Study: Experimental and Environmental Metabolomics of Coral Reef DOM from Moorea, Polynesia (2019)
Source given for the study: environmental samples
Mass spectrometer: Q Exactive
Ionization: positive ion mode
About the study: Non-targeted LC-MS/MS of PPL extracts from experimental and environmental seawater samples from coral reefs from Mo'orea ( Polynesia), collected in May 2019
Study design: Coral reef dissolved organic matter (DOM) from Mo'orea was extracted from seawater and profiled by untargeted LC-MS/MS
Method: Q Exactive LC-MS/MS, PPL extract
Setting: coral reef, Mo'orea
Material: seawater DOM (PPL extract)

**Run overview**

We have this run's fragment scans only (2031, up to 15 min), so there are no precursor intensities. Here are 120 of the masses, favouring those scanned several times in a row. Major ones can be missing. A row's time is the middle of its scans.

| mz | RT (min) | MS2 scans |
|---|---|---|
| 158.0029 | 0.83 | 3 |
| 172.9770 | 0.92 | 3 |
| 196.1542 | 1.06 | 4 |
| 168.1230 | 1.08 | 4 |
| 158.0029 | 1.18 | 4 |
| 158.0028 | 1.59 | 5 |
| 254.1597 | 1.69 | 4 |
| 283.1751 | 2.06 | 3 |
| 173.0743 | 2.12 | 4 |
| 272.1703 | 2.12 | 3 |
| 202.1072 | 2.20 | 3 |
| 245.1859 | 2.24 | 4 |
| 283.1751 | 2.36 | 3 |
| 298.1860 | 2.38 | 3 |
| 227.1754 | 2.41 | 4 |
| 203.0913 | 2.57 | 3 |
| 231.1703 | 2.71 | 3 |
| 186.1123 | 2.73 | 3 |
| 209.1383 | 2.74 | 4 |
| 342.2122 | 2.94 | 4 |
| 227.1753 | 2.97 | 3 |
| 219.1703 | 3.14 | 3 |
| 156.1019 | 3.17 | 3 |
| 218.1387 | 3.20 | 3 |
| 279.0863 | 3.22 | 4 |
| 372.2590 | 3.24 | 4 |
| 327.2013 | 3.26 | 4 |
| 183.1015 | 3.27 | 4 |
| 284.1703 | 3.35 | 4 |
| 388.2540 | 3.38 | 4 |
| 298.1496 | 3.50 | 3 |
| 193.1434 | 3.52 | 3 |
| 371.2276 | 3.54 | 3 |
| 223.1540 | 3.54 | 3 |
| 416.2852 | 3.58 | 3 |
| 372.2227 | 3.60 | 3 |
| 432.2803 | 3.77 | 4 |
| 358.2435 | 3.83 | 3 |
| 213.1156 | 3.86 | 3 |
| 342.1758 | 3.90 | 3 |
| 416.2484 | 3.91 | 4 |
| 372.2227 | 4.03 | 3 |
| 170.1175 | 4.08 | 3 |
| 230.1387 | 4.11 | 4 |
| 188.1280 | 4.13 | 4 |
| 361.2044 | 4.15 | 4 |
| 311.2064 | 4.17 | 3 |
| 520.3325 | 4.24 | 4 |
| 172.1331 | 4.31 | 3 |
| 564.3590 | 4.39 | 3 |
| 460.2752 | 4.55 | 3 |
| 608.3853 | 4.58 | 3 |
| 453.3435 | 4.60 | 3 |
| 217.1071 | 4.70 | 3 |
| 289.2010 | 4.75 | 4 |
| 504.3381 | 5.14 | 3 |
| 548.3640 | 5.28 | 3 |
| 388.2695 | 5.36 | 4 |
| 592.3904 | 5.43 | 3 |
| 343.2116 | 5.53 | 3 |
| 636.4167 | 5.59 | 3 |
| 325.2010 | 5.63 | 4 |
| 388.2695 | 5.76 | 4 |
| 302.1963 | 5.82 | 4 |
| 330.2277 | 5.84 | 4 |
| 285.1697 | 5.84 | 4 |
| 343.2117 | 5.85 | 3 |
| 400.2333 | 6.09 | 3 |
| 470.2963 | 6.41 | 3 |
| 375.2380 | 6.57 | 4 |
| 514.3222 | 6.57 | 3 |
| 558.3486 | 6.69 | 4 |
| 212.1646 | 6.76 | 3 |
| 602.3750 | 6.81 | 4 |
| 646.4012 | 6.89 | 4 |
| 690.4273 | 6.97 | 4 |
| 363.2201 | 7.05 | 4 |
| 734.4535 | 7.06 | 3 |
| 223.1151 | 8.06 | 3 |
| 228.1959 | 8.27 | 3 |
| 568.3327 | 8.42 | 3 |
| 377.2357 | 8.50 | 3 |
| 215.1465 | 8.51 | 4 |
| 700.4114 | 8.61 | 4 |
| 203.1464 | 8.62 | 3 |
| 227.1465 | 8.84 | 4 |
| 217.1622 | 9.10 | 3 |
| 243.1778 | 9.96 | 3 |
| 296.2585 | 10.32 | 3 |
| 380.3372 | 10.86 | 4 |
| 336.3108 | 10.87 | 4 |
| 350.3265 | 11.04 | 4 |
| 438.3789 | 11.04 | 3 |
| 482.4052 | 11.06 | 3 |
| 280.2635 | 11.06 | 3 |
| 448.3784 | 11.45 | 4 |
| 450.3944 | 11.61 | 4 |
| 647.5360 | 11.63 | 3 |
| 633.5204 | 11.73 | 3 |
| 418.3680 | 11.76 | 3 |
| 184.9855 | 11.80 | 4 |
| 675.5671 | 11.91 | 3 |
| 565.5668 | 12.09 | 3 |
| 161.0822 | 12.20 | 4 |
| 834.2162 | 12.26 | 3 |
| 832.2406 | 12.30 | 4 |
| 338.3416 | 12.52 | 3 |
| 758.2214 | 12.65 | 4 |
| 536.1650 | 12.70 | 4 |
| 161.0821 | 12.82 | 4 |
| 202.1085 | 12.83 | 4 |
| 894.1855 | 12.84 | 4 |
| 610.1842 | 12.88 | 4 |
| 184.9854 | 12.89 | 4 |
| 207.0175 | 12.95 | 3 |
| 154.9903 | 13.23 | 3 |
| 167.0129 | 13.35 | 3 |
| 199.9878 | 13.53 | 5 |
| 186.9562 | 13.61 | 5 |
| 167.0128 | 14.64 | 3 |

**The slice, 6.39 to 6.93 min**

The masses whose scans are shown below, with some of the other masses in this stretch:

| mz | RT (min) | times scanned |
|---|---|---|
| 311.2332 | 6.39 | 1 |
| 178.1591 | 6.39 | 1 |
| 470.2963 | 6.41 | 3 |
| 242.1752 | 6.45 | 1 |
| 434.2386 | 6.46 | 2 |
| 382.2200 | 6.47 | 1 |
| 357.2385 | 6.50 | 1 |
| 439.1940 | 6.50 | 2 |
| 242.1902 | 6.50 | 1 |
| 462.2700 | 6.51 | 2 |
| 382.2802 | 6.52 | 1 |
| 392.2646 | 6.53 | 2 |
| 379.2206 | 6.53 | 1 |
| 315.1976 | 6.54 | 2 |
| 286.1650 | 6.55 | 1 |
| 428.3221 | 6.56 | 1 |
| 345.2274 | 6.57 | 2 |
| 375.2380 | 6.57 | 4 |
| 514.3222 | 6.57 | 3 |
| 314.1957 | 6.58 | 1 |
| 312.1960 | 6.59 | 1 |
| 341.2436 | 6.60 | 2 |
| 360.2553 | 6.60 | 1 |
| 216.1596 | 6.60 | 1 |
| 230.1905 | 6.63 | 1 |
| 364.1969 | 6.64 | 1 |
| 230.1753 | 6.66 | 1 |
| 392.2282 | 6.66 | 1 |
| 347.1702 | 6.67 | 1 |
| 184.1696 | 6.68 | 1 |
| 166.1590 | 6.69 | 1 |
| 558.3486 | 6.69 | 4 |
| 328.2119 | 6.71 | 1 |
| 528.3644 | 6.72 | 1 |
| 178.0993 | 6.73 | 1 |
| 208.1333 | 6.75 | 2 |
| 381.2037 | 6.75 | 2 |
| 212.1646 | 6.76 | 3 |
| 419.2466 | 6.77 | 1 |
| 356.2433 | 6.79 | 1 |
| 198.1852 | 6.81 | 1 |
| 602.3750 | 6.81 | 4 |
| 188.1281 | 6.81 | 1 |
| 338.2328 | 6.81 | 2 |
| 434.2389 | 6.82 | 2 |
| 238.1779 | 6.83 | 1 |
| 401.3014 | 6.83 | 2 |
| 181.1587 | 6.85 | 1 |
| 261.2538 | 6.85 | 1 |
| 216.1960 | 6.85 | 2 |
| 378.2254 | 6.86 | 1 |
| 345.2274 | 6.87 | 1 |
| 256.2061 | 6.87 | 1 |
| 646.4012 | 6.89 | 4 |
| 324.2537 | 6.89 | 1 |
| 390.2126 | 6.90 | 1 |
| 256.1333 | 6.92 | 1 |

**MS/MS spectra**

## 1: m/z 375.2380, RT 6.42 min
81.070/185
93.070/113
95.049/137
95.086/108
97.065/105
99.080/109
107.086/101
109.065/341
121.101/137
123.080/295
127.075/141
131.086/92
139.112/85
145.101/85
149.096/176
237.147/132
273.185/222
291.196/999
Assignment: Peaks explained: 291.196 C18H27O3+, 273.185 C18H25O2+, 123.080 C8H11O+, 109.065 C7H9O+. Ion C19H35O7+, likely [M+H]+ of C19H34O7; structure open. Confidence 0.90.

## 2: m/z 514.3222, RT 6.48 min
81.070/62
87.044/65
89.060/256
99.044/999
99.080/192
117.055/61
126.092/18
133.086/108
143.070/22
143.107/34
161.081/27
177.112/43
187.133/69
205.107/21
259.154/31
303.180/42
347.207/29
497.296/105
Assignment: Fragment formulas: 99.080 C6H11O+, 99.044 C5H7O2+, 89.060 C4H9O2+. Ion C23H48NO11+, likely [M+NH4]+ of C23H44O11; structure open. Confidence 0.95.

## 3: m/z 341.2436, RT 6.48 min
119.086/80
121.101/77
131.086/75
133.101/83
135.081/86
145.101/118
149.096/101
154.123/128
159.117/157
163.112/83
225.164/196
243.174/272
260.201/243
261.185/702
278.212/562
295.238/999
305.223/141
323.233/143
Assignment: Peaks explained: 295.238 C17H31N2O2+, 261.185 C17H25O2+. Composition C18H33N2O4+; not identified further. Confidence 0.99.

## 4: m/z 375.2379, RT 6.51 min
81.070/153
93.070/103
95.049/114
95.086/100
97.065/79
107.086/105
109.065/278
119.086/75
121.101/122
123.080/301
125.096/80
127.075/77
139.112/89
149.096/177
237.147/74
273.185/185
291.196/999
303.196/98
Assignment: Peaks explained: 291.196 C18H27O3+, 123.080 C8H11O+, 109.065 C7H9O+. Ion C19H35O7+, likely [M+H]+ of C19H34O7; structure open. Confidence 0.90.

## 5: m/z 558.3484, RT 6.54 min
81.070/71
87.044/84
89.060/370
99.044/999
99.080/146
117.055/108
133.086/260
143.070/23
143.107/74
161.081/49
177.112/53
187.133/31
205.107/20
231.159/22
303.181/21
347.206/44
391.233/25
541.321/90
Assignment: Assigned product ions: 133.086 C6H13O3+, 99.080 C6H11O+, 99.044 C5H7O2+, 89.060 C4H9O2+. Ion C25H52NO12+, likely [M+NH4]+ of C25H48O12; structure open. Confidence 0.98.

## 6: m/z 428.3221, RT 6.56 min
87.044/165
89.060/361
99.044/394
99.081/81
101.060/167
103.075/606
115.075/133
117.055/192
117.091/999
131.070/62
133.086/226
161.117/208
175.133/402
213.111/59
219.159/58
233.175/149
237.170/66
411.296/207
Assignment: Peaks explained: 117.091 C6H13O2+, 103.075 C5H11O2+. Ion C20H46NO8+, likely [M+NH4]+ of C20H42O8; structure open. Confidence 0.97.

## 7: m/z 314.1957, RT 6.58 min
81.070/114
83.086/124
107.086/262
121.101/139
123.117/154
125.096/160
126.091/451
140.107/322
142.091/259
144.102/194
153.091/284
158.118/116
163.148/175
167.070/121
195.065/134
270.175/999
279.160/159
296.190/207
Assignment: Neutral losses: H2O + NH3 to 279.160. By mass alone: 153.091 C9H13O2+, 144.102 C7H14NO2+, 140.107 C8H14NO+, 126.091 C7H12NO+, 107.086 C8H11+. Formula: undetermined. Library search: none.

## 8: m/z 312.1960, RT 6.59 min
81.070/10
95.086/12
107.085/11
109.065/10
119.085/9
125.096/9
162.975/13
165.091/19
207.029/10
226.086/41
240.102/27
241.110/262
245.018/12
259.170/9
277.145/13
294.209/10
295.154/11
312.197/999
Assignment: Fragments: 240.102 C15H14NO2+, 226.086 C14H12NO2+, 165.091 C10H13O2+, 107.085 C8H11+, 95.086 C7H11+. Ion C20H26NO2+, likely [M+H]+ of C20H25NO2; structure open. Confidence 0.82.
Structure candidates, most likely first:
- 6-(4-methylpentyl)-2-pyrrolidin-1-ylnaphthalene-1,4-dione, CC(C)CCCc1ccc2c(c1)C(=O)C=C(N1CCCC1)C2=O as [M+H]+, p=4%
- Trilostane, CC12CCC3C(CCC45OC4C(=O)C(C#N)CC35C)C1CCC2O as [M+H-H2O]+, p=3%
- CC12CCC3(O)C(CCC4=CC(=O)CCC43C)C1CC=C2C#N as [M+H]+, p=3%
- none of these, p=90%

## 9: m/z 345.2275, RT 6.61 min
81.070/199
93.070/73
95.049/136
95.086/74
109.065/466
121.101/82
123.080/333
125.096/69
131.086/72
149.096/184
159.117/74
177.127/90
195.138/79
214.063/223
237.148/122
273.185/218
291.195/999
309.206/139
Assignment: Peaks explained: 291.195 C18H27O3+, 273.185 C18H25O2+, 123.080 C8H11O+, 109.065 C7H9O+. Ion C18H33O6+, likely [M+H]+ of C18H32O6; structure open. Confidence 0.97.
Structure candidates for C18H32O6 [M+H]+, most likely first:
- delta14-9-PhytoF, CCC(O)C=CC(O)C1CC(O)C(CCCCCCCC(=O)O)O1, p=8%
- FA 18:2+4O, CCC(O)C1CC(O)C(C=CC(O)CCCCCCCC(=O)O)O1, p=5%
- delta14-10-PhytoF, CCC(O)C=CC1OC(C(O)CCCCCCCC(=O)O)CC1O, p=4%
- none of these, p=83%

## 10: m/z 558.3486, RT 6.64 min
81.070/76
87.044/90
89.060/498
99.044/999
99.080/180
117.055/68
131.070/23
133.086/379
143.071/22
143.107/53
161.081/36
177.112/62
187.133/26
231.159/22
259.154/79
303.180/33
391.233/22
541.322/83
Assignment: Fragment formulas: 133.086 C6H13O3+, 99.044 C5H7O2+, 89.060 C4H9O2+. Ion C25H52NO12+, likely [M+NH4]+ of C25H48O12; structure open. Confidence 0.99.

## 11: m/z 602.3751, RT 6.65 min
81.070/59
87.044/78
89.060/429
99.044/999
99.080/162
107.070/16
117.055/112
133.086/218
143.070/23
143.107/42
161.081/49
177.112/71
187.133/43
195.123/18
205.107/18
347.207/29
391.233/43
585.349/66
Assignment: Peaks explained: 133.086 C6H13O3+, 99.044 C5H7O2+, 89.060 C4H9O2+. Ion C27H56NO13+, likely [M+NH4]+ of C27H52O13; structure open. Confidence 0.99.

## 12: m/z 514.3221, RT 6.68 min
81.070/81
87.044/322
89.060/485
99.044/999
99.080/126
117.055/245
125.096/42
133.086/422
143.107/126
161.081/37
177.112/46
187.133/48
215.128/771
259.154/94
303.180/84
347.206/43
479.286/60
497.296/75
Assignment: Fragments: 215.128 C11H19O4+, 99.044 C5H7O2+, 89.060 C4H9O2+. Ion C23H48NO11+, likely [M+NH4]+ of C23H44O11; structure open. Confidence 0.94.

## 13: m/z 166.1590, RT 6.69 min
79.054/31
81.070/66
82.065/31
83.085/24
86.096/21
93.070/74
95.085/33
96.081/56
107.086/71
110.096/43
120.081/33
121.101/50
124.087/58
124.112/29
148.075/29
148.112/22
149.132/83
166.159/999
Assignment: Fragment formulas: 149.132 C11H17+, 107.086 C8H11+, 93.070 C7H9+, 81.070 C6H9+. Composition C11H20N+; not identified further. May be an in-source fragment. Confidence 0.99.

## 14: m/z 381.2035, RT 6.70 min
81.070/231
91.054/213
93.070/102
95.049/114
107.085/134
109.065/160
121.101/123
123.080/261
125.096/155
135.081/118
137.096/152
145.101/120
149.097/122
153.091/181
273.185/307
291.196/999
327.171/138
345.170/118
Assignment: Neutral losses: 3 H2O to 327.171. By mass alone: 153.091 C9H13O2+, 123.080 C8H11O+, 109.065 C7H9O+, 91.054 C7H7+, 81.070 C6H9+. Commonly read as 91.054 (benzyl or tropylium), though other structures fit. Candidate ion formulas, none certain: C22H30NaO4+ 0.10. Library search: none.

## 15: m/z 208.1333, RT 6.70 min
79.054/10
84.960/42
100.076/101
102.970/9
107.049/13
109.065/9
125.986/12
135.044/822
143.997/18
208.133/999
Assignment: Peaks explained: 135.044 C8H7O2+, 100.076 C5H10NO+. Composition C12H18NO2+; not identified further. Confidence 1.00. Likely class: Benzene and substituted derivatives.

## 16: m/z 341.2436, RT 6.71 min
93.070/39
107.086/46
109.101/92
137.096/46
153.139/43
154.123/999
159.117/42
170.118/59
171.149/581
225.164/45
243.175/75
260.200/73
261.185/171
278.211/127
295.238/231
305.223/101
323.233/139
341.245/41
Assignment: Fragment formulas: 295.238 C17H31N2O2+, 261.185 C17H25O2+, 171.149 C9H19N2O+, 154.123 C9H16NO+. Composition C18H33N2O4+; not identified further. Confidence 0.99.

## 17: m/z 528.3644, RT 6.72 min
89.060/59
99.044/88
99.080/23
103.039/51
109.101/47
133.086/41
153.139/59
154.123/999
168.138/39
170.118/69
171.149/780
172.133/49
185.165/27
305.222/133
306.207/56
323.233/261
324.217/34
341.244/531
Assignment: Ion C27H50N3O7+, likely [M+H]+ of C27H49N3O7; structure open. A better scan would help confirm this. Confidence 0.80.

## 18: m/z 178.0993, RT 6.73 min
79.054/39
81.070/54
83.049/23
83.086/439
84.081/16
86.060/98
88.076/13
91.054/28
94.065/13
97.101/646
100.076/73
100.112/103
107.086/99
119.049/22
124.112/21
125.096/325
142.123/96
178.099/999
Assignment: Neutral losses: HCl to 142.123. Peaks explained: 142.123 C8H16NO+, 100.112 C6H14N+, 100.076 C5H10NO+, 97.101 C7H13+, 86.060 C4H8NO+, 83.086 C6H11+. Tentatively 8-chlorooctanamide, NC(=O)CCCCCCCCl (C8H16ClNO, [M+H]+). Confidence 0.64. Likely class: Fatty Acyls.
Structure candidates for C8H16ClNO [M+H]+, most likely first:
- 8-chlorooctanamide, NC(=O)CCCCCCCCl, p=64%
- none of these, p=36%

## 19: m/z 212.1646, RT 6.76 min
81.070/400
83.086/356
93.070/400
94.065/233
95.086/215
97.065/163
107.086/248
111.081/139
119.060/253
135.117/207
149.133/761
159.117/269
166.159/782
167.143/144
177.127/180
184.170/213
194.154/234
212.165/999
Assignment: Fragments: 166.159 C11H20N+, 149.133 C11H17+, 93.070 C7H9+, 81.070 C6H9+. Composition C12H22NO2+; not identified further. Confidence 1.00.

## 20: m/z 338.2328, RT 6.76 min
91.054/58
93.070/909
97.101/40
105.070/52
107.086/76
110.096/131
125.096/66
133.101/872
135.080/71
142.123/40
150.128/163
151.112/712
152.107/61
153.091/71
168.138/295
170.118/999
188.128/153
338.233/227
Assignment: Fragments: 170.118 C9H16NO2+, 93.070 C7H9+. Composition C19H32NO4+; not identified further. Confidence 0.99.

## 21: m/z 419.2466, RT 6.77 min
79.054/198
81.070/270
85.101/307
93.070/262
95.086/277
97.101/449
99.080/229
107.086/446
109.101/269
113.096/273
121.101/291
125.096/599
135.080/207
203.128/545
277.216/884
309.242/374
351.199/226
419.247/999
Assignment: By mass alone: 125.096 C8H13O+, 121.101 C9H13+, 107.086 C8H11+, 97.101 C7H13+, 85.101 C6H13+. Candidate ion formulas, none certain: C21H39O6S+ 0.28. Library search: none.

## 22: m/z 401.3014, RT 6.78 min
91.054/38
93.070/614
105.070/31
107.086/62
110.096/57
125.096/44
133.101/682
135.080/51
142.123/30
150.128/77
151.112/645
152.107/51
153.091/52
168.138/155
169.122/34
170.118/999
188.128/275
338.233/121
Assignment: Candidate ion formulas, none certain: C21H41N2O5+ 0.76. Top candidate: [M+H]+ of C21H40N2O5. Assuming C21H41N2O5+: fragment formulas: 170.118 C9H16NO2+, 151.112 C10H15O+, 133.101 C10H13+, 93.070 C7H9+. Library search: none.

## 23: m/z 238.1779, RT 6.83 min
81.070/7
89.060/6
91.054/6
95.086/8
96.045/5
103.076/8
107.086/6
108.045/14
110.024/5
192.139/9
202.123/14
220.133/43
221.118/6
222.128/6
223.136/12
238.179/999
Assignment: Composition C12H25NNaO2+; not identified further. Another ion of the same compound would help confirm this.

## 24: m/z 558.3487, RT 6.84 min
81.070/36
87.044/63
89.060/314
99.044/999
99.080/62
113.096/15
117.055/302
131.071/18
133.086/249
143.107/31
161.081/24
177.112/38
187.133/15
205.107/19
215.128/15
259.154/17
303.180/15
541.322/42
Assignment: Assigned ions: 99.044 C5H7O2+, 89.060 C4H9O2+. Ion C25H52NO12+, likely [M+NH4]+ of C25H48O12; structure open. Confidence 0.97.

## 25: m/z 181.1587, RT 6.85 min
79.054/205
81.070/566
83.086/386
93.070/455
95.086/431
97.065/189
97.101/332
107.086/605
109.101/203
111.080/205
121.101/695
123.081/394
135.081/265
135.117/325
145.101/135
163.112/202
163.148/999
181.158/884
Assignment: Peaks explained: 163.148 C12H19+, 121.101 C9H13+. Composition C12H21O+; not identified further. Confidence 1.00.

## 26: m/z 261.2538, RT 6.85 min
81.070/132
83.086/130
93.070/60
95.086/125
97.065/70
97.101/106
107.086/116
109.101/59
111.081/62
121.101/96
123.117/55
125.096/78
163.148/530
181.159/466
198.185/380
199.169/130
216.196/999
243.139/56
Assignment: Neutral losses: C2H7N to 216.196. Fragment formulas: 216.196 C12H26NO2+, 198.185 C12H24NO+, 81.070 C6H9+. Best ion formula, uncertain: C14H33N2O2+. Confidence 0.53.

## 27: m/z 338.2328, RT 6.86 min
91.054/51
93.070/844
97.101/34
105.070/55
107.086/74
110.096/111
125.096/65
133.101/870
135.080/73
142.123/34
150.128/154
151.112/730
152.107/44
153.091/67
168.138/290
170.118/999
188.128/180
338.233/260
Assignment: Assigned ions: 170.118 C9H16NO2+, 133.101 C10H13+, 93.070 C7H9+. Composition C19H32NO4+; not identified further. Confidence 0.99.

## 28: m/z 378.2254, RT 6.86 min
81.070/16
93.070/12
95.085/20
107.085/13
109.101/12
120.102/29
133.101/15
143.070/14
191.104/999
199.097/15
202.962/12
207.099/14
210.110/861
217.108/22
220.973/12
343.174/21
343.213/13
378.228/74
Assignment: Candidate ion formulas, none certain: C19H33NNaO5+ 0.09. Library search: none.

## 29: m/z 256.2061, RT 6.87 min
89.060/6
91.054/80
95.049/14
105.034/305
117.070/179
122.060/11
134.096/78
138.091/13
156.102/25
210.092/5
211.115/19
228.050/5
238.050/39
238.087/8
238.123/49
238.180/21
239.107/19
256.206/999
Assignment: Best ion formula, uncertain: C18H26N+. May be an in-source fragment.

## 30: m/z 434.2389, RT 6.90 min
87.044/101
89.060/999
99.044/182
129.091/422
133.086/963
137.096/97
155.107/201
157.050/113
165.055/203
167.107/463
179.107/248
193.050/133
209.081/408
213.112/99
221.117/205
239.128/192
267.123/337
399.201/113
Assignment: Neutral losses: H2O + NH3 to 399.201. Ion C20H36NO9+, likely [M+NH4]+ of C20H32O9; structure open. A better scan would help confirm this. Confidence 0.81.

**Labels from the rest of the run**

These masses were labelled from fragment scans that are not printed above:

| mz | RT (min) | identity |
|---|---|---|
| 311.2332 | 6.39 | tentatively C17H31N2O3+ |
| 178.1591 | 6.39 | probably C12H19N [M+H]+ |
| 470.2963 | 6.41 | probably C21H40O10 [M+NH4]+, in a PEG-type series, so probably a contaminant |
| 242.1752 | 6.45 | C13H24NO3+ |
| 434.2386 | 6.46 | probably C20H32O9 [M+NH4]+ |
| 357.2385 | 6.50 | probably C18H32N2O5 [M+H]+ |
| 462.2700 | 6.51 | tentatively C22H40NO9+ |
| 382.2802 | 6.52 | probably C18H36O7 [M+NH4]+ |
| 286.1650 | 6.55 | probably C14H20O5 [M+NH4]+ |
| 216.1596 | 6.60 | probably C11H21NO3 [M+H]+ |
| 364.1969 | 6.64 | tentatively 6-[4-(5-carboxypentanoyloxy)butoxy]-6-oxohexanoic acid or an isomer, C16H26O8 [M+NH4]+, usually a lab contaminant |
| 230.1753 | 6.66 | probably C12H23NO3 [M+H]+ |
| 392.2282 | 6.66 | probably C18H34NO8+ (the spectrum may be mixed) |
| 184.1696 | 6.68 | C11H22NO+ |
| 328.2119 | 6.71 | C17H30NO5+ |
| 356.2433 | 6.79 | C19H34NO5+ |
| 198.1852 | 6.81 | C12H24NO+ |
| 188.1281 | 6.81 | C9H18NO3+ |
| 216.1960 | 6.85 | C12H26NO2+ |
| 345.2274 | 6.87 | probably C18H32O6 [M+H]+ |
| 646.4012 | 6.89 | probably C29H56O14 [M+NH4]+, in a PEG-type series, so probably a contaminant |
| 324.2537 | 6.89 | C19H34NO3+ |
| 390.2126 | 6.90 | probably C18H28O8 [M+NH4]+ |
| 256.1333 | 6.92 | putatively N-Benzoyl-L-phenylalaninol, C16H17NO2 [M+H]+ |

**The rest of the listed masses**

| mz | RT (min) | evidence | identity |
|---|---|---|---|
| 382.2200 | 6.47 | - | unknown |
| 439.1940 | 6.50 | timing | probably [M+Na]+ of the molecule that gives 434.2386 (C20H32O9) |
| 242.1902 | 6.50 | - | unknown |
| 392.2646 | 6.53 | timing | probably [M+NH4]+ of the molecule that gives 375.2380 (C19H34O7) |
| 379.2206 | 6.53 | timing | probably [M+Na]+ of the molecule that gives 357.2385 (C18H32N2O5) |
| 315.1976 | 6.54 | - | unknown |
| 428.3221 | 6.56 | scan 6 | probably C20H42O8 [M+NH4]+ |
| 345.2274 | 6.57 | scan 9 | probably C18H32O6 [M+H]+ |
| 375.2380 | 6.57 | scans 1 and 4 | probably C19H34O7 [M+H]+ |
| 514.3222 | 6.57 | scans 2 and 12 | probably C23H44O11 [M+NH4]+, in a PEG-type series, so probably a contaminant |
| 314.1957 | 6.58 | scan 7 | unknown |
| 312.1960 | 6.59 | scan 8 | probably C20H25NO2 [M+H]+ |
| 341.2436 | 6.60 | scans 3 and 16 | C18H33N2O4+ |
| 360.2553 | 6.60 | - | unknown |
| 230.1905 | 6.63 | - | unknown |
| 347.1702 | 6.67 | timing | probably [M+H]+ of the molecule that gives 364.1969 (C16H26O8), usually a lab contaminant |
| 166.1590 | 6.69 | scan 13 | C11H20N+ |
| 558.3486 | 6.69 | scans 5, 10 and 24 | probably C25H48O12 [M+NH4]+, in a PEG-type series, so probably a contaminant |
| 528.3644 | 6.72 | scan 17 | probably C27H49N3O7 [M+H]+ |
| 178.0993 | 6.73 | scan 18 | tentatively 8-chlorooctanamide, C8H16ClNO [M+H]+ |
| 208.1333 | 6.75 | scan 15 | C12H18NO2+ |
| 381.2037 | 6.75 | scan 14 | unknown |
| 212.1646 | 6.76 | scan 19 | C12H22NO2+ |
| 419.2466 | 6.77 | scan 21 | unknown |
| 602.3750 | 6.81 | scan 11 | probably C27H52O13 [M+NH4]+, in a PEG-type series, so probably a contaminant |
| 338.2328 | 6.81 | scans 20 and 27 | C19H32NO4+ |
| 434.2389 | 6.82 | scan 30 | probably C20H32O9 [M+NH4]+ |
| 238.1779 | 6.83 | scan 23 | probably C12H25NNaO2+ |
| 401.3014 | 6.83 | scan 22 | unknown |
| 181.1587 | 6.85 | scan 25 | C12H21O+ |
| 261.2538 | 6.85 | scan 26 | tentatively C14H33N2O2+ |
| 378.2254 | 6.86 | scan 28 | unknown |
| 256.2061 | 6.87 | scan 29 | tentatively C18H26N+ |

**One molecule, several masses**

- At 6.46 min, 2 masses probably come from one molecule, C20H32O9: 434.2386 [M+NH4]+ and 439.1940 [M+Na]+.
- At 6.50 min, 2 masses probably come from one molecule, C18H32N2O5: 357.2385 [M+H]+ and 379.2206 [M+Na]+.
- At 6.57 min, 2 masses probably come from one molecule, C19H34O7: 375.2380 [M+H]+ and 392.2646 [M+NH4]+.
- At 6.64 min, 2 masses probably come from one molecule, tentatively 6-[4-(5-carboxypentanoyloxy)butoxy]-6-oxohexanoic acid or an isomer (C16H26O8), usually a lab contaminant: 364.1969 [M+NH4]+ and 347.1702 [M+H]+.